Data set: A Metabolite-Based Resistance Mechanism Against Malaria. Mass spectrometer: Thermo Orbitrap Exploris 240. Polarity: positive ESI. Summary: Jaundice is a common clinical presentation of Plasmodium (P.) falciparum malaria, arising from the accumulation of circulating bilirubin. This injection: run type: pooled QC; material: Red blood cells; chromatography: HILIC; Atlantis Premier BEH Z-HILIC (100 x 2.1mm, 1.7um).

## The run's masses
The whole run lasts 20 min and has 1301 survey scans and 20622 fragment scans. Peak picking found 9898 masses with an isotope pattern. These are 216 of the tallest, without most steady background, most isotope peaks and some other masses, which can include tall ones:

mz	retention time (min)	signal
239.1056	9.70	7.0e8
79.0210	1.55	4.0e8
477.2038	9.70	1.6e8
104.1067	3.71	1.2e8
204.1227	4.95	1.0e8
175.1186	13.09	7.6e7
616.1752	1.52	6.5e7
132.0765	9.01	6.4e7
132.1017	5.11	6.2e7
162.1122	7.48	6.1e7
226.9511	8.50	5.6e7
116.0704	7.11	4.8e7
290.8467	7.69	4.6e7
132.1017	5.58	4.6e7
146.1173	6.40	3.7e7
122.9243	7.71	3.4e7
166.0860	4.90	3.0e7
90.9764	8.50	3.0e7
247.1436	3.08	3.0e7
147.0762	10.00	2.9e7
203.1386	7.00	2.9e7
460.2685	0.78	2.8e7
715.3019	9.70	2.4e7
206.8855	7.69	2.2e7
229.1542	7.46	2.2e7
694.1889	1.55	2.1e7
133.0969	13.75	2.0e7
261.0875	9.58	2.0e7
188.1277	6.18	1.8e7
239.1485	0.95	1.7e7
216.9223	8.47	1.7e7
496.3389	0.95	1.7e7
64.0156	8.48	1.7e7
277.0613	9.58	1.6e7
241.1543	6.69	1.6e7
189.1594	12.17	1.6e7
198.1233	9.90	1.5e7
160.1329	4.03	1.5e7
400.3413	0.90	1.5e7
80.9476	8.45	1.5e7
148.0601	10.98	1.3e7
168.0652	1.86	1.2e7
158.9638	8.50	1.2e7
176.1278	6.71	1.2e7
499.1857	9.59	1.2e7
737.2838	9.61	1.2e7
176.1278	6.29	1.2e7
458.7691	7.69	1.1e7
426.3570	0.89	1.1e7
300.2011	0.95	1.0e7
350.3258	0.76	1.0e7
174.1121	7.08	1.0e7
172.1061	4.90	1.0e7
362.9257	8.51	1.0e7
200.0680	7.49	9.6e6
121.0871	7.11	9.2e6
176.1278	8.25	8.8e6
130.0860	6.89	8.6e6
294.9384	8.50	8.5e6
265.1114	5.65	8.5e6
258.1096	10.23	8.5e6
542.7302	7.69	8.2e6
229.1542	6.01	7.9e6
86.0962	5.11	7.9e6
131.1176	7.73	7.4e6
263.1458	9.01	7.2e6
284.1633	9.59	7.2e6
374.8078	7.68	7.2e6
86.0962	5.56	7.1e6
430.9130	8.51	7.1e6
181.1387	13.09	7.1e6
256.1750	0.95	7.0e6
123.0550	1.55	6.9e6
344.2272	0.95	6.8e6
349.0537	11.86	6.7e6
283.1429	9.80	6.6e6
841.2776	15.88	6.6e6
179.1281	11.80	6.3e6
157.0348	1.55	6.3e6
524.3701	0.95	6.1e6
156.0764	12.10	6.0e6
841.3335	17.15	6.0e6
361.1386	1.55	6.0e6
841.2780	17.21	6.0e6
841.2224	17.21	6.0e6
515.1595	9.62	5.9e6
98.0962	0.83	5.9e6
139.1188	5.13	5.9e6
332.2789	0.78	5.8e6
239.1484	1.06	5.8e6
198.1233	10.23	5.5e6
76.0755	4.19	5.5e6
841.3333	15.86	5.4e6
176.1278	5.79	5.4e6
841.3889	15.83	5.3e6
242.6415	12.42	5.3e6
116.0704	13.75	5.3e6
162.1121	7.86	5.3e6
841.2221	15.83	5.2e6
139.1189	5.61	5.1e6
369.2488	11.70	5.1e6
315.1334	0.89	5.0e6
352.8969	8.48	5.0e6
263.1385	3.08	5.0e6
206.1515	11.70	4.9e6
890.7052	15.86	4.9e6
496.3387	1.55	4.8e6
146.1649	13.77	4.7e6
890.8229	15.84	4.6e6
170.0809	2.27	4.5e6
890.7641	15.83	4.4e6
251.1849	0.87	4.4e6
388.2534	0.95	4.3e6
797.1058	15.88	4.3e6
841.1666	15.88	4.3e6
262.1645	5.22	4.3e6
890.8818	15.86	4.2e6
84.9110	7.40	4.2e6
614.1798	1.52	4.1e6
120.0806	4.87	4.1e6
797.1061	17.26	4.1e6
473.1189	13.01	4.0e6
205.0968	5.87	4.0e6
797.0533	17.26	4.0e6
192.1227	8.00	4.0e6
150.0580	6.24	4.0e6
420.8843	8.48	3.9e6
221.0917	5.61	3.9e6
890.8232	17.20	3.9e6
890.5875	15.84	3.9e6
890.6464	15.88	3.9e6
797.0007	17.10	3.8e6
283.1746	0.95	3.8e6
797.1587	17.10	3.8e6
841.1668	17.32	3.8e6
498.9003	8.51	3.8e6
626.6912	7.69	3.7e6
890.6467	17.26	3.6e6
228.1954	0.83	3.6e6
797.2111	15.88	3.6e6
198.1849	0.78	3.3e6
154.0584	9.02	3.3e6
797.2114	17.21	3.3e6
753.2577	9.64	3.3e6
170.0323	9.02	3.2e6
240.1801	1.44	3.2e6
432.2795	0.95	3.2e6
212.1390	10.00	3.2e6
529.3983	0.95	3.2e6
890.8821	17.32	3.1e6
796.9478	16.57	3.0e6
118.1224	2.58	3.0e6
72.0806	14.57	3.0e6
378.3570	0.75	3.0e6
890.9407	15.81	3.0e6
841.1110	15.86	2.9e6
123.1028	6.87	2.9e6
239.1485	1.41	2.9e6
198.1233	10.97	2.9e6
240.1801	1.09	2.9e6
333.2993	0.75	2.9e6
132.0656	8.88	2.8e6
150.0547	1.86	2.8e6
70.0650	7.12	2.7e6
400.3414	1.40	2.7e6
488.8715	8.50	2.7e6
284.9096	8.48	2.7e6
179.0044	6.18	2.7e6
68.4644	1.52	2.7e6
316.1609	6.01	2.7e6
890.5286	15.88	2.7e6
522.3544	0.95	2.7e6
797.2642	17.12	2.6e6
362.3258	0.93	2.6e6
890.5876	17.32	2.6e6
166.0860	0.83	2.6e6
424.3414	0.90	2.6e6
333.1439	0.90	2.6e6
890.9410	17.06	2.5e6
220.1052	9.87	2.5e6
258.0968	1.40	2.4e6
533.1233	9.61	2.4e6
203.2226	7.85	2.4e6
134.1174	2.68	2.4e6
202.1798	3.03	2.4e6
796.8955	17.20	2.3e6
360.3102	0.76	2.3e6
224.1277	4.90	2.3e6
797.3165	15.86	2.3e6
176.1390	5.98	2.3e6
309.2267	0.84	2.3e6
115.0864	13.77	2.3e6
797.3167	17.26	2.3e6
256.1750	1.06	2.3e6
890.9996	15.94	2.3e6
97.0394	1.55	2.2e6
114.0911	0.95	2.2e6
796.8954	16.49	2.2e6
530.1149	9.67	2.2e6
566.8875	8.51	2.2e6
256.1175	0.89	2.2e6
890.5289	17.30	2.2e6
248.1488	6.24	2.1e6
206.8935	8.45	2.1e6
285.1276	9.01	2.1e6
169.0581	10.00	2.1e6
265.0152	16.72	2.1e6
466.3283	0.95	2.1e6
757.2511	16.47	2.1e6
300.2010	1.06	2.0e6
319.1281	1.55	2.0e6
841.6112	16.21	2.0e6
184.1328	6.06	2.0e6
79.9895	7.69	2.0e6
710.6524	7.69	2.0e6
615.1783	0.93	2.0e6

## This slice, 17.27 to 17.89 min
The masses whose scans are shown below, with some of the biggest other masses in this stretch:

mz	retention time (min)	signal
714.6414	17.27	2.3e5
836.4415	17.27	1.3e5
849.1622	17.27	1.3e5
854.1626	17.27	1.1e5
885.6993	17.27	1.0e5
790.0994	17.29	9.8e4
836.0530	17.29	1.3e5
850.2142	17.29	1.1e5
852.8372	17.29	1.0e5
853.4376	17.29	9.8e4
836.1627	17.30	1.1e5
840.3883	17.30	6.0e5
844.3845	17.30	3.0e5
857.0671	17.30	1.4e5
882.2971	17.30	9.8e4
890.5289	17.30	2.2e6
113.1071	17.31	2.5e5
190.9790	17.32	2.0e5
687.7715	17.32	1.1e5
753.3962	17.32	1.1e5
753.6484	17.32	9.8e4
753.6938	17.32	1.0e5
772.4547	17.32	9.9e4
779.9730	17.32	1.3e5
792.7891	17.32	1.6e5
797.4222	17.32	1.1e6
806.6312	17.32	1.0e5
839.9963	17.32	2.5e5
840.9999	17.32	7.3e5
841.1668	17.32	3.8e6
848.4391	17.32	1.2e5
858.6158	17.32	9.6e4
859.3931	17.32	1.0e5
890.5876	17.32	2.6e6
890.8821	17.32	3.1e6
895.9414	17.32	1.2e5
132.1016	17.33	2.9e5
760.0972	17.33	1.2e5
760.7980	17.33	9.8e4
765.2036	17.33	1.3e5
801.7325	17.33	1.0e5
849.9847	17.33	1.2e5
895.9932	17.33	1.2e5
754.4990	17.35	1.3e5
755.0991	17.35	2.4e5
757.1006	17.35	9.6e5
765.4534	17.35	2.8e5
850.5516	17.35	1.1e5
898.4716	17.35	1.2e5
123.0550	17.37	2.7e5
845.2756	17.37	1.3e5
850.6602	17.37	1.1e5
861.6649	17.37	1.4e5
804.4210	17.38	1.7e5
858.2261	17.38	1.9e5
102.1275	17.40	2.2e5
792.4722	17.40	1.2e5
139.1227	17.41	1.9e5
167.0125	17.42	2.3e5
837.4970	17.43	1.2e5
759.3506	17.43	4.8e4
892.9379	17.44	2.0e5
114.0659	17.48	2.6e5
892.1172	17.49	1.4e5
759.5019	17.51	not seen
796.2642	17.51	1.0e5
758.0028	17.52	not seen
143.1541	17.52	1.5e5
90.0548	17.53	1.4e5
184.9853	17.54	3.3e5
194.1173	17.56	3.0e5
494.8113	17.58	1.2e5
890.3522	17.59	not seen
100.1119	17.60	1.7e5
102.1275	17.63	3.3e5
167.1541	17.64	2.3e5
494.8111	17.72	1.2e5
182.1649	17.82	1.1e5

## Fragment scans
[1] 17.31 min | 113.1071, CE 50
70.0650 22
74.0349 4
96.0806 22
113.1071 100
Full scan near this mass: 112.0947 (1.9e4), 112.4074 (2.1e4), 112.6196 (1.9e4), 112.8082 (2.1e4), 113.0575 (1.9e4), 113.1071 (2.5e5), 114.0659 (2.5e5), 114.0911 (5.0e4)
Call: Ion C6H13N2+, likely [M+H]+ of C6H12N2; structure open. (p = 0.83).
Peak assignments: m/z 70.0650 C4H8N+ | m/z 96.0806 C6H10N+ | m/z 113.1071 C6H13N2+ (precursor)

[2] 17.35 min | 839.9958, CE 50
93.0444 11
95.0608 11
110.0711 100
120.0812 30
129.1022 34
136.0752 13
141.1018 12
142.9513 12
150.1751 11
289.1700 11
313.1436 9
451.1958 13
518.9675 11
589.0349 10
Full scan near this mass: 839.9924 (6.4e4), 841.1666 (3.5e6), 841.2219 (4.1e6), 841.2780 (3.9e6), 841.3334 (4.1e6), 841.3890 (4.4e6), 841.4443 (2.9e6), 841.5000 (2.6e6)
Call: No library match. Formula: undetermined. Fragments with one fitting formula: 141.1018 C7H13N2O+, 136.0752 C8H10NO+, 129.1022 C6H13N2O+, 110.0711 C5H8N3+, 93.0444 C5H5N2+. Possible markers: 110.0711 (histidine immonium). The spectrum may be mixed.

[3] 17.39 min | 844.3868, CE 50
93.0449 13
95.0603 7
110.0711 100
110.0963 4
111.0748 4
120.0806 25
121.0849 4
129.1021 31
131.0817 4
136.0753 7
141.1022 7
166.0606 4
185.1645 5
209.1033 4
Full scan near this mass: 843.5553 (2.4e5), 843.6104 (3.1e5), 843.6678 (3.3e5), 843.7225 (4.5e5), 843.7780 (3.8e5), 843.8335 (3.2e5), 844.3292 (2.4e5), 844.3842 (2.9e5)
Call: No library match. Formula: undetermined. Fragments with one fitting formula: 141.1022 C7H13N2O+, 136.0753 C8H10NO+, 129.1021 C6H13N2O+, 120.0806 C8H10N+, 110.0711 C5H8N3+, 95.0603 C5H7N2+, 93.0449 C5H5N2+. Possible markers: 120.0806 (phenylalanine immonium), 110.0711 (histidine immonium). The spectrum may be mixed.

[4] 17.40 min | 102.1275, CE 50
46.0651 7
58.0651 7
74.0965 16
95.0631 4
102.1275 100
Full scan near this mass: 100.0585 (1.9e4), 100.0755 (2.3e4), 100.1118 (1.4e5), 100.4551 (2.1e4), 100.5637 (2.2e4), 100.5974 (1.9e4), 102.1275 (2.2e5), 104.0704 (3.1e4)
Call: Likely Triethylamine, CCN(CC)CC (C6H15N, [M+H]+). (p = 0.71). Class: Organonitrogen compounds.
Possible structures for C6H15N [M+H]+ (probability): Triethylamine, CCN(CC)CC, p=0.71 | not listed, p=0.29
Peak assignments: m/z 46.0651 C2H8N+ | m/z 58.0651 C3H8N+ | m/z 74.0965 C4H12N+ | m/z 102.1275 C6H16N+ (precursor)

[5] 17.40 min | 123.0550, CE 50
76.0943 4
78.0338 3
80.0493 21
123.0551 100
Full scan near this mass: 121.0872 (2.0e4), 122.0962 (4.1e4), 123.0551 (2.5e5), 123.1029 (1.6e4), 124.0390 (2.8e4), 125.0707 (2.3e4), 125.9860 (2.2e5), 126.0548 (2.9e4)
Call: Ion C6H7N2O+, likely [M+H]+ of C6H6N2O; structure open. (p = 0.90).
Possible structures for C6H6N2O [M+H]+ (probability): Nicotinamide, NC(=O)c1cccnc1, p=0.43 | Isonicotinamide, NC(=O)c1ccncc1, p=0.07 | not listed, p=0.50
Peak assignments: m/z 78.0338 C5H4N+ | m/z 80.0493 C5H6N+ | m/z 123.0551 C6H7N2O+ (precursor)

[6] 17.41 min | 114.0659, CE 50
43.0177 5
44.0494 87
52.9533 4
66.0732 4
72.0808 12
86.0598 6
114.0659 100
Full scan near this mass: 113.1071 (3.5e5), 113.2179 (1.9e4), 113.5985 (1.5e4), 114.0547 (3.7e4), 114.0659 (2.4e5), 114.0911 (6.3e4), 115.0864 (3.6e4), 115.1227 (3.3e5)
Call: Likely Creatinine, CN1CC(=O)NC1=N (C4H7N3O, [M+H]+). (p = 0.86). Class: Carboxylic acids and derivatives.
Possible structures for C4H7N3O [M+H]+ (probability): Creatinine, CN1CC(=O)NC1=N, p=0.86 | not listed, p=0.14
Peak assignments: m/z 43.0177 C2H3O+ | m/z 44.0494 C2H6N+ | m/z 114.0659 C4H8N3O+ (precursor)

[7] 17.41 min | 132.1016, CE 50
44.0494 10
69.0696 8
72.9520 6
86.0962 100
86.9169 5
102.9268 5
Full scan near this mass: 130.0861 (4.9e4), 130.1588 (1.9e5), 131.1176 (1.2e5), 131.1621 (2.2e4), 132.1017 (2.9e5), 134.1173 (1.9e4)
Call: [M+H]+ of C6H13NO2; probably Leucine, CC(C)CC(N)C(=O)O or a near isomer. (p = 0.81). Class: Carboxylic acids and derivatives.
Peak assignments: m/z 44.0494 C2H6N+ | m/z 69.0696 C5H9+ | m/z 86.0962 C5H12N+

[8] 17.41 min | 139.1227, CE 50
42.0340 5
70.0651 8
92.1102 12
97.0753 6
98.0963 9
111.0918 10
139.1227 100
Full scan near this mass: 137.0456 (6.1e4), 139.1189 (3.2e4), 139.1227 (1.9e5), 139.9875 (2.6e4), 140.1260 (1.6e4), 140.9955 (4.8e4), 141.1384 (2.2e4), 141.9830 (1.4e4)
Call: Composition C8H15N2+; not identified further. (p = 1.00).
Peak assignments: m/z 42.0340 C2H4N+ | m/z 70.0651 C4H8N+ | m/z 97.0753 C5H9N2+ | m/z 98.0963 C6H12N+ | m/z 111.0918 C6H11N2+ | m/z 139.1227 C8H15N2+ (precursor)

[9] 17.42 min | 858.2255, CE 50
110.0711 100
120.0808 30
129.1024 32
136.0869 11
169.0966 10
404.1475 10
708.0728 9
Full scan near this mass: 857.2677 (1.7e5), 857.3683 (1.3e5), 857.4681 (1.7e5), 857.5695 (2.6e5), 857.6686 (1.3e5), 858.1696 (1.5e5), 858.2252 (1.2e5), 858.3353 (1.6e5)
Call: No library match. Formula: undetermined. Fragments with one fitting formula: 169.0966 C8H13N2O2+, 136.0869 C7H10N3+, 129.1024 C6H13N2O+, 120.0808 C8H10N+, 110.0711 C5H8N3+. Possible markers: 120.0808 (phenylalanine immonium), 110.0711 (histidine immonium). The spectrum may be mixed.

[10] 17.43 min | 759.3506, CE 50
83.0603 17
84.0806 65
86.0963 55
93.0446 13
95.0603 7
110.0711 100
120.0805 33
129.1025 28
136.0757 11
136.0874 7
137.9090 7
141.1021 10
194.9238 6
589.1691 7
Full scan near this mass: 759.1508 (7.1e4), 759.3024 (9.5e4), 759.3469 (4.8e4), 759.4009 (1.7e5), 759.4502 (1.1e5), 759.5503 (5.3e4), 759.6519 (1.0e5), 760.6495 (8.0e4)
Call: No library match. Tentative formulas, best first: C42H56N4O3PS2+ 0.50; C29H56N6O15P+ 0.09. Top candidate: [M+H]+ of C42H55N4O3PS2. Assuming C42H56N4O3PS2+: fragments: 136.0874 C7H10N3+, 120.0805 C8H10N+, 110.0711 C5H8N3+, 95.0603 C5H7N2+, 93.0446 C5H5N2+, 86.0963 C5H12N+, 84.0806 C5H10N+, 83.0603 C4H7N2+. The spectrum may be mixed.

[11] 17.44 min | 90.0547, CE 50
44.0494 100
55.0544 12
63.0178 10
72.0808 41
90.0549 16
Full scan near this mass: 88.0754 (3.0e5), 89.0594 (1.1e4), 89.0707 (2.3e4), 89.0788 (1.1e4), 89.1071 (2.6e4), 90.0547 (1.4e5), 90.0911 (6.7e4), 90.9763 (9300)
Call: Ion C3H8NO2+, likely [M+H]+ of C3H7NO2; structure open. (p = 0.85).
Possible structures for C3H7NO2 [M+H]+ (probability): Sarcosine, CNCC(=O)O, p=0.34 | beta-Alanine, NCCC(=O)O, p=0.04 | not listed, p=0.62
Peak assignments: m/z 44.0494 C2H6N+ | m/z 90.0549 C3H8NO2+ (precursor)

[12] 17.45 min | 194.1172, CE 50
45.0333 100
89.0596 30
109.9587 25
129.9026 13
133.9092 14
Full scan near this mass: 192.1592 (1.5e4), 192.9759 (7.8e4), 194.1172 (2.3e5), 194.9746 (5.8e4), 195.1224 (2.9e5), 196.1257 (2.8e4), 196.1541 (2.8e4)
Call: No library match. Formula: undetermined. Fragments with one fitting formula: 89.0596 C4H9O2+, 45.0333 C2H5O+. Possible markers: 89.0596 (polyethylene glycol unit).

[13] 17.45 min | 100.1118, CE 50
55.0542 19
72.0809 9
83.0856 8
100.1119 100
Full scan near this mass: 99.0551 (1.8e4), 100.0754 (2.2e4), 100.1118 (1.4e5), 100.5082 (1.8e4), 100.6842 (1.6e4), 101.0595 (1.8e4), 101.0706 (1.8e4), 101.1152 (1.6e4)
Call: Ion C6H14N+, likely [M+H]+ of C6H13N; structure open. (p = 0.88) Class: Organonitrogen compounds. The spectrum may be mixed.
Possible structures for C6H13N [M+H]+ (probability): Cyclohexylamine, NC1CCCCC1, p=0.12 | 2,2,3,3-tetramethylaziridine, CC1(C)NC1(C)C, p=0.04 | not listed, p=0.84
Peak assignments: m/z 55.0542 C4H7+ | m/z 72.0809 C4H10N+ | m/z 83.0856 C6H11+ | m/z 100.1119 C6H14N+ (precursor)

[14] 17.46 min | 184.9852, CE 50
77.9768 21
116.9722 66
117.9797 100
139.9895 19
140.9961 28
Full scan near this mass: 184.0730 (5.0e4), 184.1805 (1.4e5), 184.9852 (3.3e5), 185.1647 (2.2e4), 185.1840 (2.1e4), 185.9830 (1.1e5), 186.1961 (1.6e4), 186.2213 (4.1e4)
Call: Likely inorganic or metal-containing ion. (p = 0.65)

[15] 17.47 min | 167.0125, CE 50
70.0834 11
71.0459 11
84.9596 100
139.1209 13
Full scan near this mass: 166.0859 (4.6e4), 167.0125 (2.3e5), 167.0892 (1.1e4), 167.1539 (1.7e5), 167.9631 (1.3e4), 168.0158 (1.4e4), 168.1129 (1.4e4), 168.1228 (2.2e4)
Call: Likely inorganic or metal-containing ion. A better scan would help confirm this. (p = 0.78)

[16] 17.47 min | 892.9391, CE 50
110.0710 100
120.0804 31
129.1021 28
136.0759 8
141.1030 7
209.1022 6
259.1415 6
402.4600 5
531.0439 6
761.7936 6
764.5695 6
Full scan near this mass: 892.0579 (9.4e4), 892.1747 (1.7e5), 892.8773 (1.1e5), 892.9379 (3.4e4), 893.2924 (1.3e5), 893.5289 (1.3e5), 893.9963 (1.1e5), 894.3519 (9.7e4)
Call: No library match. Formula: undetermined. Fragments with one fitting formula: 136.0759 C8H10NO+, 129.1021 C6H13N2O+, 120.0804 C8H10N+, 110.0710 C5H8N3+. Possible markers: 120.0804 (phenylalanine immonium), 110.0710 (histidine immonium). The spectrum may be mixed.

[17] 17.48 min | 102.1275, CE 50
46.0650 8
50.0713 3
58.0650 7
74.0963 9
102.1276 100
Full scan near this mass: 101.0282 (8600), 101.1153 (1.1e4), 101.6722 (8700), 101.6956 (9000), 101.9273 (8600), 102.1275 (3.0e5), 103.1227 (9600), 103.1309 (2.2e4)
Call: Likely Triethylamine, CCN(CC)CC (C6H15N, [M+H]+). (p = 0.71). Class: Organonitrogen compounds.
Possible structures for C6H15N [M+H]+ (probability): Triethylamine, CCN(CC)CC, p=0.71 | not listed, p=0.29
Peak assignments: m/z 46.0650 C2H8N+ | m/z 58.0650 C3H8N+ | m/z 74.0963 C4H12N+ | m/z 102.1276 C6H16N+ (precursor)

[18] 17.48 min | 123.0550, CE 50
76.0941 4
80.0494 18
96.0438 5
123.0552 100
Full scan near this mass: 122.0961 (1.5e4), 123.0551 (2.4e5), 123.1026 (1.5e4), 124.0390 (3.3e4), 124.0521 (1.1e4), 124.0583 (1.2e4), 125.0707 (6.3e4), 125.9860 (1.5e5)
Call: Tentatively Nicotinamide, NC(=O)c1cccnc1 (C6H6N2O, [M+H]+). (p = 0.60).
Possible structures for C6H6N2O [M+H]+ (probability): Nicotinamide, NC(=O)c1cccnc1, p=0.60 | Isonicotinamide, NC(=O)c1ccncc1, p=0.16 | not listed, p=0.24
Peak assignments: m/z 80.0494 C5H6N+ | m/z 96.0438 C5H6NO+ | m/z 123.0552 C6H7N2O+ (precursor)

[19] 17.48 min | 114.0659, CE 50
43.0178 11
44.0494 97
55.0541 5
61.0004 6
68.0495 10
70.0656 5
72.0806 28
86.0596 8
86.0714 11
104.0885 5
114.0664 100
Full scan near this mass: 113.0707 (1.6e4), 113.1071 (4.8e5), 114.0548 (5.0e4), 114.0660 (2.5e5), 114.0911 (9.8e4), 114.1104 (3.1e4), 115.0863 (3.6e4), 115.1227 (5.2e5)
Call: Likely Creatinine, CN1CC(=O)NC1=N (C4H7N3O, [M+H]+). (p = 0.86). Class: Carboxylic acids and derivatives.
Possible structures for C4H7N3O [M+H]+ (probability): Creatinine, CN1CC(=O)NC1=N, p=0.86 | not listed, p=0.14
Peak assignments: m/z 43.0178 C2H3O+ | m/z 44.0494 C2H6N+ | m/z 86.0714 C3H8N3+ | m/z 114.0664 C4H8N3O+ (precursor)

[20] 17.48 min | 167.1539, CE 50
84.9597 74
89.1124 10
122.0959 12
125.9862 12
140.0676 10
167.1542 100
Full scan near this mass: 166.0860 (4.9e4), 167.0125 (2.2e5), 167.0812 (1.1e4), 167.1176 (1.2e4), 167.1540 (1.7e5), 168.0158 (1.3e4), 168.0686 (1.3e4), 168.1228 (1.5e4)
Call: Likely inorganic or metal-containing ion. A better scan would help confirm this. (p = 0.78) The spectrum may be mixed.

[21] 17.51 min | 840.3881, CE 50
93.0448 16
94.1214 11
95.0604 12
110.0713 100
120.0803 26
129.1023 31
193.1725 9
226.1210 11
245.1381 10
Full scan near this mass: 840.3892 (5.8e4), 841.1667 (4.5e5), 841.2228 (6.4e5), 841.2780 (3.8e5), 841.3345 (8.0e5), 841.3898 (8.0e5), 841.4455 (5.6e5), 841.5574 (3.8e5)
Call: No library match. Formula: undetermined. Fragments with one fitting formula: 129.1023 C6H13N2O+, 120.0803 C8H10N+, 110.0713 C5H8N3+, 95.0604 C5H7N2+, 93.0448 C5H5N2+. Possible markers: 120.0803 (phenylalanine immonium), 110.0713 (histidine immonium). The spectrum may be mixed.

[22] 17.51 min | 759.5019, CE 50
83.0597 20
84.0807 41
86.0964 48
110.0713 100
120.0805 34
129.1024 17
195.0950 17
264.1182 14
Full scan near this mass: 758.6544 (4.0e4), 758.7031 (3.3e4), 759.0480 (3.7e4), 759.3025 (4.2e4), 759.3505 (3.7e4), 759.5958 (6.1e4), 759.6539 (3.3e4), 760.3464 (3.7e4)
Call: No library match. Formula: undetermined. Fragments with one fitting formula: 129.1024 C6H13N2O+, 120.0805 C8H10N+, 110.0713 C5H8N3+, 86.0964 C5H12N+, 84.0807 C5H10N+. Possible markers: 120.0805 (phenylalanine immonium), 110.0713 (histidine immonium), 86.0964 (leucine or isoleucine immonium).

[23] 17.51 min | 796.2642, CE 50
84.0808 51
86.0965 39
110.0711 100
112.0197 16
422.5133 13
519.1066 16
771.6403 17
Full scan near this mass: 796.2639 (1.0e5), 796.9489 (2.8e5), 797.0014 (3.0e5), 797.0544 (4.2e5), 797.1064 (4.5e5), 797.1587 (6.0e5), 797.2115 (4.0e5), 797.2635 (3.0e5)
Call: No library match. Formula: undetermined. Fragments with one fitting formula: 110.0711 C5H8N3+, 86.0965 C5H12N+, 84.0808 C5H10N+. Possible markers: 110.0711 (histidine immonium), 86.0965 (leucine or isoleucine immonium), 84.0808 (lysine or pipecolate immonium). The spectrum may be mixed.

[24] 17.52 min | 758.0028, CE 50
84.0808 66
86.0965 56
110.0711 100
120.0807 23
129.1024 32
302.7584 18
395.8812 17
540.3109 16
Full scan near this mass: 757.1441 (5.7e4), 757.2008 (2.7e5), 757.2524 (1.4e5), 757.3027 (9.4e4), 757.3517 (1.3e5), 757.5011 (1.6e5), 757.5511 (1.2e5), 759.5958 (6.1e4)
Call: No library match. Formula: undetermined. Fragments with one fitting formula: 129.1024 C6H13N2O+, 120.0807 C8H10N+, 110.0711 C5H8N3+, 86.0965 C5H12N+, 84.0808 C5H10N+. Possible markers: 120.0807 (phenylalanine immonium), 110.0711 (histidine immonium), 86.0965 (leucine or isoleucine immonium).

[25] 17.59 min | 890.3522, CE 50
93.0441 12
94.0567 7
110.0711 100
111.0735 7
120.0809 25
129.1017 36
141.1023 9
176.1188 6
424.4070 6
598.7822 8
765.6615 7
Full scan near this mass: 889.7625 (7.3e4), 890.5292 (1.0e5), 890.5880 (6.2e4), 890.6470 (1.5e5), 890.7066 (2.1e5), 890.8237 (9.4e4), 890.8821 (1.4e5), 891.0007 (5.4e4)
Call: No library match. Formula: undetermined. Fragments with one fitting formula: 141.1023 C7H13N2O+, 129.1017 C6H13N2O+, 120.0809 C8H10N+, 110.0711 C5H8N3+. Possible markers: 120.0809 (phenylalanine immonium), 110.0711 (histidine immonium).

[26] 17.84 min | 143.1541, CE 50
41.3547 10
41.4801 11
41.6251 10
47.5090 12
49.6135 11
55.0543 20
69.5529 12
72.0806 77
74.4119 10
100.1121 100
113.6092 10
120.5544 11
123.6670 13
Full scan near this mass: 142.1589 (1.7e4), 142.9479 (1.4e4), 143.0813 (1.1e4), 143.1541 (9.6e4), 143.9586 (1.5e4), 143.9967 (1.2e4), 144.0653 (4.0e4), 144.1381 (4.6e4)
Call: Composition C8H19N2+; not identified further. (p = 1.00).
Peak assignments: m/z 55.0543 C4H7+ | m/z 72.0806 C4H10N+ | m/z 100.1121 C6H14N+

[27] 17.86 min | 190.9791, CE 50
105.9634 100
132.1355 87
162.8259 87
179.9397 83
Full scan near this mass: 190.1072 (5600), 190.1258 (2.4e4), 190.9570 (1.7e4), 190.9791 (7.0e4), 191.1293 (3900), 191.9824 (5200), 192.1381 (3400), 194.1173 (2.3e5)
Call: Likely inorganic or metal-containing ion. (p = 0.65)

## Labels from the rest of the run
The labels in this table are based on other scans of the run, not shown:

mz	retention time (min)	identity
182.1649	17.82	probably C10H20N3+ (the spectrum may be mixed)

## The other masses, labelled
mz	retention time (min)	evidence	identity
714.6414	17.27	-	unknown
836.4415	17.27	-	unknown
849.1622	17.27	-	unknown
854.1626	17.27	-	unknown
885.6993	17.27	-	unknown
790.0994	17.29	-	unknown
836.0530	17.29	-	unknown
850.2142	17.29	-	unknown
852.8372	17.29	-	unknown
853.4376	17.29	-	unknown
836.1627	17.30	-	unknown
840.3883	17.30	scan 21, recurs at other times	unknown (perhaps background, or a peak's tail)
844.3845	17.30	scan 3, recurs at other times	unknown (perhaps background, or a peak's tail)
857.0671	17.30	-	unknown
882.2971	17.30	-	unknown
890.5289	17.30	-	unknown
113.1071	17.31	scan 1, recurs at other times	probably C6H12N2 [M+H]+ (perhaps background, or a peak's tail)
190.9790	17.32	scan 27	probably an inorganic or metal-containing ion
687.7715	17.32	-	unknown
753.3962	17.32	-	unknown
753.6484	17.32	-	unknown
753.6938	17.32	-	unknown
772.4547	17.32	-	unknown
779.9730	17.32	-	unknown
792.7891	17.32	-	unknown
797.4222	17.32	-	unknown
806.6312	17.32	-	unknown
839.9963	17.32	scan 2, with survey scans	probably an isotope peak of 838.9986
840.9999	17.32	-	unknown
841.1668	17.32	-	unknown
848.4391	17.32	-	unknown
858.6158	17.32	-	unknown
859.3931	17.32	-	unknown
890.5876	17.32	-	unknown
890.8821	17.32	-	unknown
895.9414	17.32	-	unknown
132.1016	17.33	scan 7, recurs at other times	likely Leucine or an isomer, C6H13NO2 [M+H]+ (perhaps background, or a peak's tail)
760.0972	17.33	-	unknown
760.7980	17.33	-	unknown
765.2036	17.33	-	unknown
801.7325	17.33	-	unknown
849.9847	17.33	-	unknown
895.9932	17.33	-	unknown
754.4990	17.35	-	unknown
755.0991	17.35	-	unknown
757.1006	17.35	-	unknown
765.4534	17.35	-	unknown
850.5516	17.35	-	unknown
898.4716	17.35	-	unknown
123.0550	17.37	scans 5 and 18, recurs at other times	tentatively Nicotinamide, C6H6N2O [M+H]+ (perhaps background, or a peak's tail)
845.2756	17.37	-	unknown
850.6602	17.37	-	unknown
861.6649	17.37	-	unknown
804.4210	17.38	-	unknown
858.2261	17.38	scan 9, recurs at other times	unknown (perhaps background, or a peak's tail)
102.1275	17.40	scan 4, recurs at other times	likely Triethylamine, C6H15N [M+H]+, usually a lab contaminant (perhaps background, or a peak's tail)
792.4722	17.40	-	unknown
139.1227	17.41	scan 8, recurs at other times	C8H15N2+ (perhaps background, or a peak's tail)
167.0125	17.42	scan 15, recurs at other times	probably an inorganic or metal-containing ion (perhaps background, or a peak's tail)
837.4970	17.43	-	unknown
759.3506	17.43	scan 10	unknown
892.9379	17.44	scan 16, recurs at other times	unknown (perhaps background, or a peak's tail)
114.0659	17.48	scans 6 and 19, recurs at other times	likely Creatinine, C4H7N3O [M+H]+ (perhaps background, or a peak's tail)
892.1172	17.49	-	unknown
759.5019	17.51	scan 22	unknown
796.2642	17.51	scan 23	unknown
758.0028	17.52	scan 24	unknown
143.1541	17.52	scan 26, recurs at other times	C8H19N2+ (perhaps background, or a peak's tail)
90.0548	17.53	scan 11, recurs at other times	probably C3H7NO2 [M+H]+ (perhaps background, or a peak's tail)
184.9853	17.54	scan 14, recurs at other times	probably an inorganic or metal-containing ion (perhaps background, or a peak's tail)
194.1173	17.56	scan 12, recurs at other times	unknown (perhaps background, or a peak's tail)
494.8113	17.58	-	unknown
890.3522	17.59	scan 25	unknown
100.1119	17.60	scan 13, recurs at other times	probably C6H13N [M+H]+ (the spectrum may be mixed) (perhaps background, or a peak's tail)
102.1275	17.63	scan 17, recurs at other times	likely Triethylamine, C6H15N [M+H]+, usually a lab contaminant (perhaps background, or a peak's tail)
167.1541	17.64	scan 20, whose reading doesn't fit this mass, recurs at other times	unknown (perhaps background, or a peak's tail)
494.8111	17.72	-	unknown